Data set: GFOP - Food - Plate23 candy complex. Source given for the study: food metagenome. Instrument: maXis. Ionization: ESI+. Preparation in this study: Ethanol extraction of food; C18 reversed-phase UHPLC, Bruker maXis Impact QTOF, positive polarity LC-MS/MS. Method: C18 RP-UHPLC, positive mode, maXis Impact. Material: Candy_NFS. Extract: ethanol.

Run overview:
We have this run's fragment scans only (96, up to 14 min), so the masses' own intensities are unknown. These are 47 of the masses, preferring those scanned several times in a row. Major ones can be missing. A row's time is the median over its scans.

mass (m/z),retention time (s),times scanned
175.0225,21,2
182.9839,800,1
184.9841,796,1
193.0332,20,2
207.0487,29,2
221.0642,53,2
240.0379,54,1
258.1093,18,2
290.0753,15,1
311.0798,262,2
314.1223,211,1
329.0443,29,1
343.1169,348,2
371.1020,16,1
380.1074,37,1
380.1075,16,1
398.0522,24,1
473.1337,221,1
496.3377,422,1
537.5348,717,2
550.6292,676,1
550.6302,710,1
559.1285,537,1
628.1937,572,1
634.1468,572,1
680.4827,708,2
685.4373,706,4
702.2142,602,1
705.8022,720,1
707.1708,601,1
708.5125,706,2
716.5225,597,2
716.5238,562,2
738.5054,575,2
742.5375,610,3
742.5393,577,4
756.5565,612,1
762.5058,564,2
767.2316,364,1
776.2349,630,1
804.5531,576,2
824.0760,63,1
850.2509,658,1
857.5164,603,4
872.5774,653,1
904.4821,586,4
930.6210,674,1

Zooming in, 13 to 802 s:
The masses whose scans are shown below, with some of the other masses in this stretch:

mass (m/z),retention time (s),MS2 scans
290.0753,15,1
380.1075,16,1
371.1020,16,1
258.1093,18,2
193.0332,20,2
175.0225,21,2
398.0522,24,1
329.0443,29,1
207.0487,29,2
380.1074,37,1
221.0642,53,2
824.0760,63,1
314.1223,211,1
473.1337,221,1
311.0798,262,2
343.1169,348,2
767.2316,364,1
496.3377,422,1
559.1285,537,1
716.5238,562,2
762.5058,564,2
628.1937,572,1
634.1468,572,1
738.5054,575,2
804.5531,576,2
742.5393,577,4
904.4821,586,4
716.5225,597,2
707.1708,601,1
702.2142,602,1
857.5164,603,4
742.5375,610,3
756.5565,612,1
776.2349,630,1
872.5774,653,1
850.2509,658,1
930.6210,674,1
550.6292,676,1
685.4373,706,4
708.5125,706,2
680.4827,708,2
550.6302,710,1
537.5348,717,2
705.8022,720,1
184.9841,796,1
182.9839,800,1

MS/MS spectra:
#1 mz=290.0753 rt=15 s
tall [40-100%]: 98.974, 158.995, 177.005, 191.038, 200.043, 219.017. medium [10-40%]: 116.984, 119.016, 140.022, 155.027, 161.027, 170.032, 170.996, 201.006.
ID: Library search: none. No confident formula.

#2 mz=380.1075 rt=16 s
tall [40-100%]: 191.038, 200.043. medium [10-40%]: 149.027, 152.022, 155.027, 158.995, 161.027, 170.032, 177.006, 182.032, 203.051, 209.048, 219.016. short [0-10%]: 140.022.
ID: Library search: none. No confident formula. Precursor loses C6H12O6 to 200.043.

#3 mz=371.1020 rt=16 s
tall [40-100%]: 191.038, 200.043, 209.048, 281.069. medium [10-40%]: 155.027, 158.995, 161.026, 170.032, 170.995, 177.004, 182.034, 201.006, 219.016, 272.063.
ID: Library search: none. No confident formula. Precursor loses C6H10O5 to 209.048, C6H12O6 to 191.038.

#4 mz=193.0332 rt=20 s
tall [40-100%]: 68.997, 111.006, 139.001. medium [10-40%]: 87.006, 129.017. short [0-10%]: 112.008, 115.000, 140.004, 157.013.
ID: Neutral formula C6H8O7 ([M+H]+); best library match Citric acid, SMILES O=C(O)CC(O)(CC(=O)O)C(=O)O. Belongs to Organic acids and derivatives > Carboxylic acids and derivatives.
Fragment ions: 129.017: C5H5O4+ (loss of CH2O2 + H2O); 111.006: C5H3O3+; 68.997: C3HO2+ (loss of C3H8O5)

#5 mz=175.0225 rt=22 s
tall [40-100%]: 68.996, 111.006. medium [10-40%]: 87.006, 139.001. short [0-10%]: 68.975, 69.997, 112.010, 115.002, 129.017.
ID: Elutes with scan 4, and the two masses fit one molecule, C6H8O7, as [M+H]+ there and [M+H-H2O]+ here. So this ion is probably C6H7O6+.
Fragment ions: 129.017: C5H5O4+ (loss of CH2O2); 68.996: C3HO2+ (loss of C3H6O4)

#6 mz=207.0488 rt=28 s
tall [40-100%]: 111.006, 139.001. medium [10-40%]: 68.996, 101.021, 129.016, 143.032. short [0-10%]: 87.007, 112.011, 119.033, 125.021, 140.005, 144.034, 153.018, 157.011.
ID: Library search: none. No confident formula. Precursor loses CH2O2 + H2O to 143.032. Small ions: 87.007 C3H3O3+.

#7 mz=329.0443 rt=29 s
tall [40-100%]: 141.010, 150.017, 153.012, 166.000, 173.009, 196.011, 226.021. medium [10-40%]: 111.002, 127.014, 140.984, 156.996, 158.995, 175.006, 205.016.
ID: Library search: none. No confident formula. Precursor loses C6H8O6 to 153.012.

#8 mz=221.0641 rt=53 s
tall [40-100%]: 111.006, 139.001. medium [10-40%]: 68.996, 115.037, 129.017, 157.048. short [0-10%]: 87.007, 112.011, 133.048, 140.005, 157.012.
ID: Ion formula C8H13O7+; adduct and structure open. This ion alone may not settle the call. Much of the strong signal is not assigned to this ion.

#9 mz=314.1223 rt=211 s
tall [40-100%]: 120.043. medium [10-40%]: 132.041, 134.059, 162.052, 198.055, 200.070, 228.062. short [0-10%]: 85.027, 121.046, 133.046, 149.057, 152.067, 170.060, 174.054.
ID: Likely formula C14H19NO7 ([M+H]+, ion C14H20NO7+). (p = 0.99). Likely class: Benzene and substituted derivatives.
Structure candidates for C14H19NO7 [M+H]+, most likely first: COC(=O)c1ccccc1NC1OC(CO)C(O)C(O)C1O (in silico): 0.13; Anthranoside B, COC1(CNc2ccccc2C(=O)O)OC(CO)C(O)C1O: 0.07; other: 0.80
Fragment ions: 228.062: C10H12O6+•; 200.070: C12H10NO2+; 198.055: C12H8NO2+; 170.060: C11H8NO+; 134.059: C8H8NO+ (loss of C6H12O6)

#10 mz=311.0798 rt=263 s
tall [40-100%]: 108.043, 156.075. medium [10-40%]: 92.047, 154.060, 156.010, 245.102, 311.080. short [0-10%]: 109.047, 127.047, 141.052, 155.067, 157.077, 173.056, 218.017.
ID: [M+H]+ of C12H14N4O4S, probably Sulfadimethoxine, COc1cc(NS(=O)(=O)c2ccc(N)cc2)nc(OC)n1. (p = 0.78). Likely class: Benzene and substituted derivatives.
Structure candidates for C12H14N4O4S [M+H]+, most likely first: Sulfadimethoxine, COc1cc(NS(=O)(=O)c2ccc(N)cc2)nc(OC)n1: 0.78; sulphamoprine, COc1cc(OC)nc(NS(=O)(=O)c2ccc(N)cc2)n1: 0.09; Sulfadoxine, COc1ncnc(NS(=O)(=O)c2ccc(N)cc2)c1OC: 0.05; other: 0.08
Fragment ions: 311.080: C12H15N4O4S+ precursor; 245.102: C12H13N4O2+ (loss of H2O2S); 156.075: C6H10N3O2+ (*Nc1cc(OC)nc(OC)n1); 156.010: C6H6NO2S+ (*S(=O)(=O)c1ccc(N)cc1); 154.060: C6H8N3O2+ (*Nc1cc(OC)nc(OC)n1); 108.043: C6H6NO+

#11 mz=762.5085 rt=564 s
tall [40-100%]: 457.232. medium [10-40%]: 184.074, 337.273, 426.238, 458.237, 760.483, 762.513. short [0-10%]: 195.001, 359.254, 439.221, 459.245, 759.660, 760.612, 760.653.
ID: Likely formula C41H74NO8P ([M+Na]+, ion C41H74NNaO8P+). (p = 0.85). Likely class: Glycerophospholipids. A better scan would help confirm this.
Fragment ions: 459.245: C21H41NaO7P+; 359.254: C21H36NaO3+; 337.273: C21H37O3+; 195.001: C3H9NaO6P+

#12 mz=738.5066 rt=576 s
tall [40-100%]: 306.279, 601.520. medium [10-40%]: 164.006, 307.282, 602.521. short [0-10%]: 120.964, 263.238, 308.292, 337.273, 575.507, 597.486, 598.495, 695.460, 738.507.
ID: Likely formula C39H74NO8P ([M+Na]+, ion C39H74NNaO8P+). (p = 0.79). Likely class: Glycerophospholipids.
Fragment ions: 738.507: C39H74NNaO8P+ precursor; 695.460: C37H69NaO8P+ (loss of C2H5N); 337.273: C21H37O3+; 306.279: C20H36NO+

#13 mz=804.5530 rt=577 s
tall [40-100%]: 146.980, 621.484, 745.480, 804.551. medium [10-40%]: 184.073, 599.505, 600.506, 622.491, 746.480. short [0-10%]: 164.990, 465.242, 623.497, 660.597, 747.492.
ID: Ion formula C44H80NNaO8P+; adduct and structure open. (p = 0.98).
Fragment ions: 804.551: C44H80NNaO8P+ precursor; 747.492: C41H73NaO8P+ (loss of C3H7N); 746.480: C41H72NaO8P+•

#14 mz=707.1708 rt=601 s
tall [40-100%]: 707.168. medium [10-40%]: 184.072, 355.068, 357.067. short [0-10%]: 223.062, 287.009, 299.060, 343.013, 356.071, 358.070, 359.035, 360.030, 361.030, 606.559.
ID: Likely siloxane background ion. A better scan would help confirm this. (p = 0.93)

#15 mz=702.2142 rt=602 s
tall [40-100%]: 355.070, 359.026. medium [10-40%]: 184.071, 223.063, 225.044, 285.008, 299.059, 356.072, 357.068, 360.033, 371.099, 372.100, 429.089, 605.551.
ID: Likely siloxane background ion. (p = 0.95)

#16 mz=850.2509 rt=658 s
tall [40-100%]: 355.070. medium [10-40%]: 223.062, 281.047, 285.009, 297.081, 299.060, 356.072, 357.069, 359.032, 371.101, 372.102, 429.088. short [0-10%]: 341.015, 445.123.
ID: Likely siloxane background ion. (p = 0.95)

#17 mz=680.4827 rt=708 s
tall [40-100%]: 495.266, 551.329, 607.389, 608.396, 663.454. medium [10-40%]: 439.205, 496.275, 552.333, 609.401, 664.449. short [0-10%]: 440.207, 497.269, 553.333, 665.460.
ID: Best ion formula, uncertain: C42H67NO4P+. (p = 0.86). Likely class: Organic phosphoric acids and derivatives.
Fragment ions: 664.449: C41H63NO4P+ (loss of CH4); 663.454: C42H64O4P+ (loss of NH3); 608.396: C38H57O4P+•; 607.389: C38H56O4P+ (loss of C4H11N); 551.329: C34H48O4P+ (loss of C8H19N); 495.266: C30H40O4P+ (loss of C12H27N)

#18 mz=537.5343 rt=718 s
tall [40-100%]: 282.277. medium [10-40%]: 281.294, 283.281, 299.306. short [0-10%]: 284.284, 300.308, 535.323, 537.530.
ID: [M+H]+ of C34H68N2O2; a weak lead is N-[2-(hexadecanoylamino)ethyl]hexadecanamide, CCCCCCCCCCCCCCCC(=O)NCCNC(=O)CCCCCCCCCCCCCCC or something close to it. (p = 0.68). Likely class: Fatty Acyls.
Fragment ions: 537.530: C34H69N2O2+ precursor; 299.306: C18H39N2O+; 282.277: C18H36NO+; 281.294: C18H37N2+

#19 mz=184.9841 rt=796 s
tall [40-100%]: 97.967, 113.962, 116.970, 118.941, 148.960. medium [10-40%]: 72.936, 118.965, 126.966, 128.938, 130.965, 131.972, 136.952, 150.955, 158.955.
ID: Likely inorganic or metal-containing ion. (p = 0.80)

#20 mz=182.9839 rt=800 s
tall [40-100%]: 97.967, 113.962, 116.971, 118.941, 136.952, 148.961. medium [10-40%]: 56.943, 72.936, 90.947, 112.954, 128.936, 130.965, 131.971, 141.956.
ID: Likely inorganic or metal-containing ion. (p = 0.80)

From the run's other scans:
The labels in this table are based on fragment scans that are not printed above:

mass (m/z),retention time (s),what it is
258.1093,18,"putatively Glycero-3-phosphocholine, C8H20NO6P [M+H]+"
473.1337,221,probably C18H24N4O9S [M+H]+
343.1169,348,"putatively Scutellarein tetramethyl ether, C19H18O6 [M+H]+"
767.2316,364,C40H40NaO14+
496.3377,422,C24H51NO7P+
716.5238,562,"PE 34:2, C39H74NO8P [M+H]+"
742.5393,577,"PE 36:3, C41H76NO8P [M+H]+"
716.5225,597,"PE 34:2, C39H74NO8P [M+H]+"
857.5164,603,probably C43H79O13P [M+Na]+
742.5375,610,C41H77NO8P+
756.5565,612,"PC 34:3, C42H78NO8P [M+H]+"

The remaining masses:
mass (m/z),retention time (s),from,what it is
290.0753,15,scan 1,no label
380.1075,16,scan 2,no label
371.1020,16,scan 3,no label
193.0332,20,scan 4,"putatively Citric acid, C6H8O7 [M+H]+"
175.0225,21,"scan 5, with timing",probably [M+H-H2O]+ of the molecule that gives 193.0332 (putatively Citric acid)
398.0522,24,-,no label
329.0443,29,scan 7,no label
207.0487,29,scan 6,no label
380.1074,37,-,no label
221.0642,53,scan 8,probably C8H13O7+ (the spectrum may be mixed)
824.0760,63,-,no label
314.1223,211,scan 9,probably C14H19NO7 [M+H]+
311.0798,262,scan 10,"likely Sulfadimethoxine, C12H14N4O4S [M+H]+, often an added standard"
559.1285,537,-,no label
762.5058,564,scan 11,probably C41H74NO8P [M+Na]+
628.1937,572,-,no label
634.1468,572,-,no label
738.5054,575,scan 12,probably C39H74NO8P [M+Na]+
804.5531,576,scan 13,C44H80NNaO8P+
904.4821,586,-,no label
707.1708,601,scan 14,probably a siloxane background ion
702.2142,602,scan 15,probably a siloxane background ion
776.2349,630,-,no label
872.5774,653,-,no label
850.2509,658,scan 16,probably a siloxane background ion
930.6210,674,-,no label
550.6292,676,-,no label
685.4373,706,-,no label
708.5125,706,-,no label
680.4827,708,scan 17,tentatively C42H67NO4P+
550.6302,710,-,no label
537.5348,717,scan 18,"tentatively N-[2-(hexadecanoylamino)ethyl]hexadecanamide or an isomer, C34H68N2O2 [M+H]+, usually a lab contaminant"
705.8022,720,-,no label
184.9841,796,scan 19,probably an inorganic or metal-containing ion
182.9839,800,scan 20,probably an inorganic or metal-containing ion

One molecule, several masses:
- At 20 s, 2 masses probably come from one molecule, putatively Citric acid (C6H8O7): 193.0332 [M+H]+ and 175.0225 [M+H-H2O]+.